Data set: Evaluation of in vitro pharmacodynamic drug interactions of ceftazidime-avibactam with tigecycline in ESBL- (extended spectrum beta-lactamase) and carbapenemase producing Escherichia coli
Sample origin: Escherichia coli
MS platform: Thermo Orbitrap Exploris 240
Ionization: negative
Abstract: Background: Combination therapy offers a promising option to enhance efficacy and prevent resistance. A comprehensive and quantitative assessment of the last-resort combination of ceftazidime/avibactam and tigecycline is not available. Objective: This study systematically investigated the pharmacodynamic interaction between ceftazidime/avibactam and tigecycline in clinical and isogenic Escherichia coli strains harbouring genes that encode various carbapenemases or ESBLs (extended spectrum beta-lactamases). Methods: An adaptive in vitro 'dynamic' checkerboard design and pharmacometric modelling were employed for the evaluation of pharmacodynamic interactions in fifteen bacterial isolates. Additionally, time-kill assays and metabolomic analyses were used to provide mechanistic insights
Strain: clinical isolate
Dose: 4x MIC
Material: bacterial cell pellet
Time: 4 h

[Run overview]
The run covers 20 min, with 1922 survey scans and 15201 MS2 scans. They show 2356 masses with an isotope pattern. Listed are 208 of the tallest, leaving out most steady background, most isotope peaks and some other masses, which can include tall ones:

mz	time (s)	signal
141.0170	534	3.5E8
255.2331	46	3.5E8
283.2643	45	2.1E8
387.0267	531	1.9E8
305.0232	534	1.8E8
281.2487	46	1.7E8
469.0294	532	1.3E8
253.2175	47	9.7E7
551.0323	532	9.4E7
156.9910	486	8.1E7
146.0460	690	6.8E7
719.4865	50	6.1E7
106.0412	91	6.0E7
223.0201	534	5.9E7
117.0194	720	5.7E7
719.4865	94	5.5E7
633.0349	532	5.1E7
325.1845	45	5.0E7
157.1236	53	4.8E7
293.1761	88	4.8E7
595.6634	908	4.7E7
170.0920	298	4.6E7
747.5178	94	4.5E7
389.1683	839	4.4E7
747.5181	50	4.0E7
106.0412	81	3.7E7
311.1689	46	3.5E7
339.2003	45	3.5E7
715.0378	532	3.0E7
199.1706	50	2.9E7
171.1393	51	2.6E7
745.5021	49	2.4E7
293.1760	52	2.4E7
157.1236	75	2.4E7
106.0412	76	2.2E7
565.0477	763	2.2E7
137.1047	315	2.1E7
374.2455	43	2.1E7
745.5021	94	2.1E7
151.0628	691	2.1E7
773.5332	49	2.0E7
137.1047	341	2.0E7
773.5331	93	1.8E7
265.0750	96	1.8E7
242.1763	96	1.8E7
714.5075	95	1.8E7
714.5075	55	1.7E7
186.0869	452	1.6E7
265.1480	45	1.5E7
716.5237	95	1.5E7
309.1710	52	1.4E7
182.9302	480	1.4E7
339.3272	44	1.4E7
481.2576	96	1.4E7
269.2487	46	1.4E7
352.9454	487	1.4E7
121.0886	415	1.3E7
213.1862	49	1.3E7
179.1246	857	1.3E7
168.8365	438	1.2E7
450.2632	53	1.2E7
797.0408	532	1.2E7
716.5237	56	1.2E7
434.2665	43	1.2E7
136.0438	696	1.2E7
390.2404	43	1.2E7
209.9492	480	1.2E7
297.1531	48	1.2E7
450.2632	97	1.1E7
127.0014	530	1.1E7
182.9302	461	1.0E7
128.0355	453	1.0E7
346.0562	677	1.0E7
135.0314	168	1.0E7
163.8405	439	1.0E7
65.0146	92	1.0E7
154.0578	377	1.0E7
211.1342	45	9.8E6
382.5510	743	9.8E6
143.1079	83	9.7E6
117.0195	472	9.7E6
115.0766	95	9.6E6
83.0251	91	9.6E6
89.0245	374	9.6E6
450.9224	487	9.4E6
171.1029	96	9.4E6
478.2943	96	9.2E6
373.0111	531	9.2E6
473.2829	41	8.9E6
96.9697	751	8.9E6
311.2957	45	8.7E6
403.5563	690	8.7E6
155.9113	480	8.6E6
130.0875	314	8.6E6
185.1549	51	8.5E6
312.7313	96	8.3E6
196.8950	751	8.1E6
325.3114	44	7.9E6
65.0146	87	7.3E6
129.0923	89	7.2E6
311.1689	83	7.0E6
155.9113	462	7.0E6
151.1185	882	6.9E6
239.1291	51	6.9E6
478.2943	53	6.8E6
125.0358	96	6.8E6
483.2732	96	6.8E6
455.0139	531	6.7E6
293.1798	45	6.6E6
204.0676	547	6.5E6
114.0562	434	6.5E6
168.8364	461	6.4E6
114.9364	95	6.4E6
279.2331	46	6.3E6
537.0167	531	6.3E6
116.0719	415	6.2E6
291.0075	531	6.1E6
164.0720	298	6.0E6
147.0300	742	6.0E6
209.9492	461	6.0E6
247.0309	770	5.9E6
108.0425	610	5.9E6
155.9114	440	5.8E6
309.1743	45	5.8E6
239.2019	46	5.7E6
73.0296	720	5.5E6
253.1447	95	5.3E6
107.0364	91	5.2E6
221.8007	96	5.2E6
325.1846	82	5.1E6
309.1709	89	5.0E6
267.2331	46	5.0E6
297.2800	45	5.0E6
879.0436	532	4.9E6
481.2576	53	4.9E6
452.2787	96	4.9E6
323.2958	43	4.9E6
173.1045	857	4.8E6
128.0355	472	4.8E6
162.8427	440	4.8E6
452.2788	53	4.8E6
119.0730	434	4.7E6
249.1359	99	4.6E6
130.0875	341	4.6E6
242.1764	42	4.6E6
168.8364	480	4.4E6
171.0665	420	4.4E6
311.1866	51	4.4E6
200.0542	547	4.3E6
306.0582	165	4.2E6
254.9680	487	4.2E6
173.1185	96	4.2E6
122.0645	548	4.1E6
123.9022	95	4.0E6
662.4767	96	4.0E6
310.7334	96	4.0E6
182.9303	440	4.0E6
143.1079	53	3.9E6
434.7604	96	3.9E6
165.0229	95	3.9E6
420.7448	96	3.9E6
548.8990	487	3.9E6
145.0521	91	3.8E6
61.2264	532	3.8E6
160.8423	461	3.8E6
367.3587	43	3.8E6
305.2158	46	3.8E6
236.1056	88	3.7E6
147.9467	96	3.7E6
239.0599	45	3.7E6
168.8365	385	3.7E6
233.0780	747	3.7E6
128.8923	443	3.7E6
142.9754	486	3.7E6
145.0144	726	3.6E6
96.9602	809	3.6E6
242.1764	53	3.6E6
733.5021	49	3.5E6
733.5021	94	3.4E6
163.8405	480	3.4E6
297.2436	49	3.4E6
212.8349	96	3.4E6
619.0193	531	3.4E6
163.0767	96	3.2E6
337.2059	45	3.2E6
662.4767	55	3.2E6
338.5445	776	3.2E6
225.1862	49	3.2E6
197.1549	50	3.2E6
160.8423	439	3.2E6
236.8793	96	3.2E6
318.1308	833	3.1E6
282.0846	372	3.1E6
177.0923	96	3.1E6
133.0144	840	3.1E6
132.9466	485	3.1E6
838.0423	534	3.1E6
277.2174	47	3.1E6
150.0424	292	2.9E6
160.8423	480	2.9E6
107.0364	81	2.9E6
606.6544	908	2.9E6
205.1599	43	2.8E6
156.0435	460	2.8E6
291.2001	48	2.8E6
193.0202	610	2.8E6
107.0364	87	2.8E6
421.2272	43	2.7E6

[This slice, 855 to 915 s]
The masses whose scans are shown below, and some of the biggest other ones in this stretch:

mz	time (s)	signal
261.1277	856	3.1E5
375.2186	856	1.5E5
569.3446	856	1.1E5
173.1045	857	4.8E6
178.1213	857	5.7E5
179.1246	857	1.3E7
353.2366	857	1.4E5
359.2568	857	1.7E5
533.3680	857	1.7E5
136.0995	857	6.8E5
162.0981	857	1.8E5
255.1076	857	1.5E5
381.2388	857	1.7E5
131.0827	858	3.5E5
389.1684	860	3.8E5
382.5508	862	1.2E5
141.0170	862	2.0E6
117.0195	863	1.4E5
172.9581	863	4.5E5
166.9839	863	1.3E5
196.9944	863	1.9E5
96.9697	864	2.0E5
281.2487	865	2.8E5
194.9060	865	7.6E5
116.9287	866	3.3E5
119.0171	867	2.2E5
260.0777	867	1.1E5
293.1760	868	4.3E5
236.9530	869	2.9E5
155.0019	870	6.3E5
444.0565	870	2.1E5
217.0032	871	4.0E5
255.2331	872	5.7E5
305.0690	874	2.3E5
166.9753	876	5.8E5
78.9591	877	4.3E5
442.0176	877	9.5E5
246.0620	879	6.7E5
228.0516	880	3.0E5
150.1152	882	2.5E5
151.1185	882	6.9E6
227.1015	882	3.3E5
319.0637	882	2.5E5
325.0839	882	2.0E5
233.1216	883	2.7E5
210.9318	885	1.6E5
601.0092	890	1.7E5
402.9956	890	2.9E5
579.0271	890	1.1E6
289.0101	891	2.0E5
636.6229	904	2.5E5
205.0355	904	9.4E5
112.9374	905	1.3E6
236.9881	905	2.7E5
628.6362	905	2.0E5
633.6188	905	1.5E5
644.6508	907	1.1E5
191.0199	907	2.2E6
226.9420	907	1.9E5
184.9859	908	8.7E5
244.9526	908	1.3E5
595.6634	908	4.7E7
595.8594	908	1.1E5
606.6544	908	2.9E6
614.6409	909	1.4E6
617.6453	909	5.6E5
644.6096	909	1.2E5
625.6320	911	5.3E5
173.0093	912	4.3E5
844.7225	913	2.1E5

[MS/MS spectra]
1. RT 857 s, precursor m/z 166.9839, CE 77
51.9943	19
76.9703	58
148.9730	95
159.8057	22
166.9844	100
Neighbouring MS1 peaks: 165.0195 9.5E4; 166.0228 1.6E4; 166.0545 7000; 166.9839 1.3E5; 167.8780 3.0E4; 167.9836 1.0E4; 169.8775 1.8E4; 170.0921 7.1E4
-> Reads as inorganic or metal-containing ion. (p = 0.65)

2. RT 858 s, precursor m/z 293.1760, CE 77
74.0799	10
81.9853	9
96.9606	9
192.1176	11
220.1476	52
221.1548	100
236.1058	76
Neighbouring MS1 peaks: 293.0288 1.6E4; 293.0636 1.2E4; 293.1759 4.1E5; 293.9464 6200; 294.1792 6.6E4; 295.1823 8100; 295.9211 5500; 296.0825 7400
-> Candidate ion formulas, none certain: C17H25O4-, score 0.89. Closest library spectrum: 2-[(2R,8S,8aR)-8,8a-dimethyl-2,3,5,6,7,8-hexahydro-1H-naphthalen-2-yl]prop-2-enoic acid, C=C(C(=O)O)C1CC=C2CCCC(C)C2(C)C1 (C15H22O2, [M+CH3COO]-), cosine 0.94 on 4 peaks; too weak to name it.

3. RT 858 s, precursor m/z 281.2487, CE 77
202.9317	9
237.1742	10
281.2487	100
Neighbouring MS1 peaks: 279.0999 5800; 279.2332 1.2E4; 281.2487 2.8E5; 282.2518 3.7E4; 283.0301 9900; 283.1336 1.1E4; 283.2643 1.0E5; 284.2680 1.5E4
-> Composition C18H33O2-; not identified further. A better scan would help confirm this.

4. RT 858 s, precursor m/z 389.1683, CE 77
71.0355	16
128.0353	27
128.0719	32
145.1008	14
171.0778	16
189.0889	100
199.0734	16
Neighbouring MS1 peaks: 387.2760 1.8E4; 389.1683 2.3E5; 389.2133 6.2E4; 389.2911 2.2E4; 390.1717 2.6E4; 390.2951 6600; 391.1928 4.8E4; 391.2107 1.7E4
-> Fragments: 199.0734 C8H11N2O4-, 189.0889 C7H13N2O4-, 128.0719 C6H10NO2-, 128.0353 C5H6NO3-. Likely alanyl-gamma-glutamyl-meso-diaminopimelic acid, CC(N)C(=O)NC(CCC(=O)NC(CCCC(N)C(=O)O)C(=O)O)C(=O)O or a close isomer (C15H26N4O8, [M-H]-). (p = 0.74)

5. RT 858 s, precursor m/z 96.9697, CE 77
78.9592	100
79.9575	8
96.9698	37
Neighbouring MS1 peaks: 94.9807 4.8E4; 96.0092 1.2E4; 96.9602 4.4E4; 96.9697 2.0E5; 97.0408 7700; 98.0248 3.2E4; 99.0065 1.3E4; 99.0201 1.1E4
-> Precursor loses H2O to 78.9592. Ion formula probably CH2ClO3-. A better scan would help confirm this. (p = 0.87).
Possible structures for CH3ClO3 [M-H]- (probability): chloromethanetriol, OC(O)(O)Cl 0.21; none of these 0.79

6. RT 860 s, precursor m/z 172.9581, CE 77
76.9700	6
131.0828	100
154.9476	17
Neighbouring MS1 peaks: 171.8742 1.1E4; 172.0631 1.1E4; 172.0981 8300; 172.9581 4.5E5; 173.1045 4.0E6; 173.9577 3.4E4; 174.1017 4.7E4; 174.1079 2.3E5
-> No annotation. The spectrum may be mixed.

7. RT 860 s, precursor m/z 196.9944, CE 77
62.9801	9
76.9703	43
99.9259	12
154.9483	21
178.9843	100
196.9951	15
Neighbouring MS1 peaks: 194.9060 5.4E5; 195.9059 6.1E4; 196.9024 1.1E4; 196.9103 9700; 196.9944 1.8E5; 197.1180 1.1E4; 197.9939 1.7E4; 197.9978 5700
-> Reads as inorganic or metal-containing ion. A better scan would help confirm this. (p = 0.78)

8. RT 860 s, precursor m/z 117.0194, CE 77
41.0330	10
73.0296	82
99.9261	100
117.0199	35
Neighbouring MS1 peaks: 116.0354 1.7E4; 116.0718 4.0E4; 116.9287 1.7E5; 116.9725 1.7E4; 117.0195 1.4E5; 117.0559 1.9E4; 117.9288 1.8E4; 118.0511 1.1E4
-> Precursor loses CO2 to 73.0296. Composition C4H5O4-; not identified further. The spectrum may be mixed.

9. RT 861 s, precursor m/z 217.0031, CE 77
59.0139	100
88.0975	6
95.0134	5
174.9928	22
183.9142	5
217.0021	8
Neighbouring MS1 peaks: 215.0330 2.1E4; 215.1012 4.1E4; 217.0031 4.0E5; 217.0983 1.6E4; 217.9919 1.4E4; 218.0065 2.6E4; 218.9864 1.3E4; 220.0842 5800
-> Precursor loses C2H2O to 174.9928.

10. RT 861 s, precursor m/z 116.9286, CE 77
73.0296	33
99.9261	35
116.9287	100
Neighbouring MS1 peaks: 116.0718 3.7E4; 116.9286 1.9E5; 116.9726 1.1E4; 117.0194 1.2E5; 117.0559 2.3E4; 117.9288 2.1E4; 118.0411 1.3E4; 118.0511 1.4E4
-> Reads as inorganic or metal-containing ion. A better scan would help confirm this. (p = 0.78)

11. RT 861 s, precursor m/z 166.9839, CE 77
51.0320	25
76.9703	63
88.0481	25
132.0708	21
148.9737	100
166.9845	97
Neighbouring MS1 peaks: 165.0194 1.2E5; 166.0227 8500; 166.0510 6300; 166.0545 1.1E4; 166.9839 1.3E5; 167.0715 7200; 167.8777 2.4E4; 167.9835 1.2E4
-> Precursor loses H2O to 148.9737. Ion formula probably C4H7O3S2-. A better scan would help confirm this. (p = 0.79)

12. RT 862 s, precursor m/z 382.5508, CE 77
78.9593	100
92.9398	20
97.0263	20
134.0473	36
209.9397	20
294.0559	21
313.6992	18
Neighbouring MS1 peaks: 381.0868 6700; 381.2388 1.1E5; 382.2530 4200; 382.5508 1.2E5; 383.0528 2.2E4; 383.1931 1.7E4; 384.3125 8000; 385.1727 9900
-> Reads as inorganic or metal-containing ion. (p = 0.65)

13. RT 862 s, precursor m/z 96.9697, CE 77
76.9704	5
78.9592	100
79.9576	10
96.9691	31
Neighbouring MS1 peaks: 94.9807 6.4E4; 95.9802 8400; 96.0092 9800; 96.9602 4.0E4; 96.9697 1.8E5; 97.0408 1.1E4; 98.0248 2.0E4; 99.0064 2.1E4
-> Precursor loses H2O to 78.9592. Ion formula probably CH2ClO3-. A better scan would help confirm this. (p = 0.90).
Possible structures for CH3ClO3 [M-H]- (probability): chloromethanetriol, OC(O)(O)Cl 0.22; none of these 0.78

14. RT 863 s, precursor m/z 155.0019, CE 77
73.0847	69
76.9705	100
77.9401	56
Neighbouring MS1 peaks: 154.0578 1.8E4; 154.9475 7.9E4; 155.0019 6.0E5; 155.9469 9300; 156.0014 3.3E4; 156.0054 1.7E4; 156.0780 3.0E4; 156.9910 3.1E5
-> Ion formula probably C3H7O5S-. A better scan would help confirm this.

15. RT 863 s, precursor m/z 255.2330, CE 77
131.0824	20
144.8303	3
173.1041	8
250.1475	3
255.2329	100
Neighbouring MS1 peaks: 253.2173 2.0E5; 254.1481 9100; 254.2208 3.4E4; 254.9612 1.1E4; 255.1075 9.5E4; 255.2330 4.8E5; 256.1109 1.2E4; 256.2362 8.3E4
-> Composition C16H31O2-; not identified further.

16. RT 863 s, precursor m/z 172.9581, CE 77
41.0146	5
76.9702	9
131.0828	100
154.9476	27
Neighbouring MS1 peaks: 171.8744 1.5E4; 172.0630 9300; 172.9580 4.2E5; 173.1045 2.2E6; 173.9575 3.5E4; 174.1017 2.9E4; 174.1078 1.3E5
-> Not annotated. The spectrum may be mixed.

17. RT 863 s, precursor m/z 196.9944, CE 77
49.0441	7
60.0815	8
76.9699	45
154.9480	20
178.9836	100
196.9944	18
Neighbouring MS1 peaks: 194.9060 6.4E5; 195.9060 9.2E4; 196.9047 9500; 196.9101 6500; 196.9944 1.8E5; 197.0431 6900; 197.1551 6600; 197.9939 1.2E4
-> Reads as inorganic or metal-containing ion. A better scan would help confirm this. (p = 0.78)

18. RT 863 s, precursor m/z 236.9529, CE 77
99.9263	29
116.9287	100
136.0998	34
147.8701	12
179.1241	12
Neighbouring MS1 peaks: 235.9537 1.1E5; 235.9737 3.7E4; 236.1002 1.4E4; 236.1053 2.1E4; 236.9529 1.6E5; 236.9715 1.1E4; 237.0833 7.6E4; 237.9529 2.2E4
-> Reads as inorganic or metal-containing ion. A better scan would help confirm this. (p = 0.78)

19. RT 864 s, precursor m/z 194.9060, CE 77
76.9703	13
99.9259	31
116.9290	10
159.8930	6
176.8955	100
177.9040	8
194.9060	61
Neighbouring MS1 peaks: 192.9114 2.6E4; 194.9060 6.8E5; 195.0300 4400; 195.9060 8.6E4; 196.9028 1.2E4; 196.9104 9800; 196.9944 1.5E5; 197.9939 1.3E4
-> Reads as inorganic or metal-containing ion. (p = 0.80)

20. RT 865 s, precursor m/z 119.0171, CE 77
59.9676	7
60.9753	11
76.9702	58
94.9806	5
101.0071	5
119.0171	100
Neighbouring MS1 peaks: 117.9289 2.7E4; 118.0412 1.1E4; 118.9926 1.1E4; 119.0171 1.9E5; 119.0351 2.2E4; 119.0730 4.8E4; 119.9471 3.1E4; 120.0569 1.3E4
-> Precursor loses C3H6 to 76.9702. Peaks explained: 101.0071 C4H5OS-, 76.9702 CHO2S-, 60.9753 CHOS-. Ion formula probably C4H7O2S-. (p = 0.51) Likely class: Sulfonyls.

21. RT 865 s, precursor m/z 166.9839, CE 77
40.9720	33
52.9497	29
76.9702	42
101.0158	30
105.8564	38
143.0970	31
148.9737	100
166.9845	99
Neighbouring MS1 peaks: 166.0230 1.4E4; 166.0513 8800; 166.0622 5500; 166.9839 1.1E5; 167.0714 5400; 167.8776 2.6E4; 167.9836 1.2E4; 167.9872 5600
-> Reads as inorganic or metal-containing ion. (p = 0.65)

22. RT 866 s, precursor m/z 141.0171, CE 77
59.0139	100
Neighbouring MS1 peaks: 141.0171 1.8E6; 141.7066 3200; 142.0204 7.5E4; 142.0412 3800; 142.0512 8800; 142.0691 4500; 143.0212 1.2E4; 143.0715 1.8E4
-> Ion formula probably C4H6NaO4-. This ion alone may not settle the call. (p = 0.72)

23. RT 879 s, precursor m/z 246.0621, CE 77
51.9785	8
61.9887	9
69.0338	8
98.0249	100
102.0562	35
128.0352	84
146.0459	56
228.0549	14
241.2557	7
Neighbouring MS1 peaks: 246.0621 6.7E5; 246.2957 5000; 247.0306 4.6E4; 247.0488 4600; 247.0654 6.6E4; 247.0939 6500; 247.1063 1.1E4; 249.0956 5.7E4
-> Peaks explained: 128.0352 C5H6NO3-, 98.0249 C4H4NO2-. [M-H]- of C9H13NO7, probably N(2)-Succinylglutamate, O=C(O)CCC(=O)NC(CCC(=O)O)C(=O)O. (p = 0.70). Likely class: Carboxylic acids and derivatives.
Possible structures for C9H13NO7 [M-H]- (probability): N(2)-Succinylglutamate, O=C(O)CCC(=O)NC(CCC(=O)O)C(=O)O 0.70; none of these 0.30

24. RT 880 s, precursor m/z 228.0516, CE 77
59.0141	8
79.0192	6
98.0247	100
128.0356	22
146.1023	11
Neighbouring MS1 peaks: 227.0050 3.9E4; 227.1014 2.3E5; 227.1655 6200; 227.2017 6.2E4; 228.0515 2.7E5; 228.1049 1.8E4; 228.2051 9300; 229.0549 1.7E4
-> Appears at about the same time as scan 23, and together they fit one molecule, C9H13NO7, as [M-H]- there and [M-H-H2O]- here. So this ion is probably C9H10NO6-.

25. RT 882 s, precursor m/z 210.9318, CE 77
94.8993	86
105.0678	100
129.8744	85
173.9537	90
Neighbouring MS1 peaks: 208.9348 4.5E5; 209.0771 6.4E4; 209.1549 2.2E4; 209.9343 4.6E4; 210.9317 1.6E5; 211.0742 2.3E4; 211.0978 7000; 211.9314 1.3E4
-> Reads as inorganic or metal-containing ion. (p = 0.65)

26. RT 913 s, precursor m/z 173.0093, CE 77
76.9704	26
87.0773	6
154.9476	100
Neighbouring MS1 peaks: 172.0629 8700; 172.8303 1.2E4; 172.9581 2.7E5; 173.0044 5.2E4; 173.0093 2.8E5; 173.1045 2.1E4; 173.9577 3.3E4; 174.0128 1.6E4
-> Composition C6H5O6-; not identified further. This ion alone may not settle the call. Much of the strong signal is not assigned to this ion. The spectrum may be mixed.

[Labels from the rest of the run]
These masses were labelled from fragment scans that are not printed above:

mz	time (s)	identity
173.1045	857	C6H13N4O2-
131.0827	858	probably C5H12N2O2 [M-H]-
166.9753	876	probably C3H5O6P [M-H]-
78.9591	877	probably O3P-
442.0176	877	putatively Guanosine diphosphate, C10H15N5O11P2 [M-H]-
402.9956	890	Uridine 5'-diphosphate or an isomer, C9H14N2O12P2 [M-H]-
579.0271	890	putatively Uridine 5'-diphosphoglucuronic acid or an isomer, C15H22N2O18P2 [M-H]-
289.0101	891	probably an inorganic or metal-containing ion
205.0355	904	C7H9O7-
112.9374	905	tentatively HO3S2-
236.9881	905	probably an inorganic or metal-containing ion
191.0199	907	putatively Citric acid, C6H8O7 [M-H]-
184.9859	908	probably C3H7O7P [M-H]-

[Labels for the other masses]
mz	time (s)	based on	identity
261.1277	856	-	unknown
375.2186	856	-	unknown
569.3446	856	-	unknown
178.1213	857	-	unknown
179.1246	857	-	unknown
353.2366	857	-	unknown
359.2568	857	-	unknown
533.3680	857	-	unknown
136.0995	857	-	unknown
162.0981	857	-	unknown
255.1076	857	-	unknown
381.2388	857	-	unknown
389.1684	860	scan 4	likely alanyl-gamma-glutamyl-meso-diaminopimelic acid or an isomer, C15H26N4O8 [M-H]-
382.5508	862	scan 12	probably an inorganic or metal-containing ion
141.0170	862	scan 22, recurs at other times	tentatively C4H6NaO4- (perhaps background, or a peak's tail)
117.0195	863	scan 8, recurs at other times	probably C4H5O4- (the spectrum may be mixed) (perhaps background, or a peak's tail)
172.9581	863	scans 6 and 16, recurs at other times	unknown (perhaps background, or a peak's tail)
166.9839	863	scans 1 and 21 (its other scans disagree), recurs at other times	probably an inorganic or metal-containing ion (perhaps background, or a peak's tail)
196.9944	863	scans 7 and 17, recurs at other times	probably an inorganic or metal-containing ion (perhaps background, or a peak's tail)
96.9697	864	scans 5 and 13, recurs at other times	tentatively CH2ClO3- (perhaps background, or a peak's tail)
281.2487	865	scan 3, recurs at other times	probably C18H33O2- (perhaps background, or a peak's tail)
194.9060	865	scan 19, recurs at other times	probably an inorganic or metal-containing ion (perhaps background, or a peak's tail)
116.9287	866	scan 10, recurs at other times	probably an inorganic or metal-containing ion (perhaps background, or a peak's tail)
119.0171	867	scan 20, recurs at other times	tentatively C4H7O2S- (perhaps background, or a peak's tail)
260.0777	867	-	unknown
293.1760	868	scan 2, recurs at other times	unknown (perhaps background, or a peak's tail)
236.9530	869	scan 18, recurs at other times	probably an inorganic or metal-containing ion (perhaps background, or a peak's tail)
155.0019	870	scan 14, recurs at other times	tentatively C3H7O5S- (perhaps background, or a peak's tail)
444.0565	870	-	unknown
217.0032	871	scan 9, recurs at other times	unknown (perhaps background, or a peak's tail)
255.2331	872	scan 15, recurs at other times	probably C16H31O2- (perhaps background, or a peak's tail)
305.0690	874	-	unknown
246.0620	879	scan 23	likely N(2)-Succinylglutamate, C9H13NO7 [M-H]-
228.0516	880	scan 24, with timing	probably [M-H-H2O]- of the molecule that gives 246.0620 (likely N(2)-Succinylglutamate)
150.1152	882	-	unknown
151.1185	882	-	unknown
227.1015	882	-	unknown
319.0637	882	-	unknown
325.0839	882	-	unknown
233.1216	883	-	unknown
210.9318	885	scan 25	probably an inorganic or metal-containing ion
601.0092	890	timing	probably [M+Na-2H]- of the molecule that gives 579.0271 (putatively Uridine 5'-diphosphoglucuronic acid or an isomer)
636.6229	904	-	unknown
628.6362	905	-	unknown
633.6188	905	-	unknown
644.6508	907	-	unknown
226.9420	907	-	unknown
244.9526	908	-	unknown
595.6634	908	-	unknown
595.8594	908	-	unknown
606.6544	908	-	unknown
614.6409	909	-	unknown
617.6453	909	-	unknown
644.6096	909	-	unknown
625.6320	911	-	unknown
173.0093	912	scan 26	probably C6H5O6- (the spectrum may be mixed)
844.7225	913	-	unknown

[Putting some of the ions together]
- At 879 s, 2 masses probably come from one molecule, likely N(2)-Succinylglutamate (C9H13NO7): 246.0620 [M-H]- and 228.0516 [M-H-H2O]-.
- At 890 s, 2 masses probably come from one molecule, putatively Uridine 5'-diphosphoglucuronic acid or an isomer (C15H22N2O18P2): 579.0271 [M-H]- and 601.0092 [M+Na-2H]-.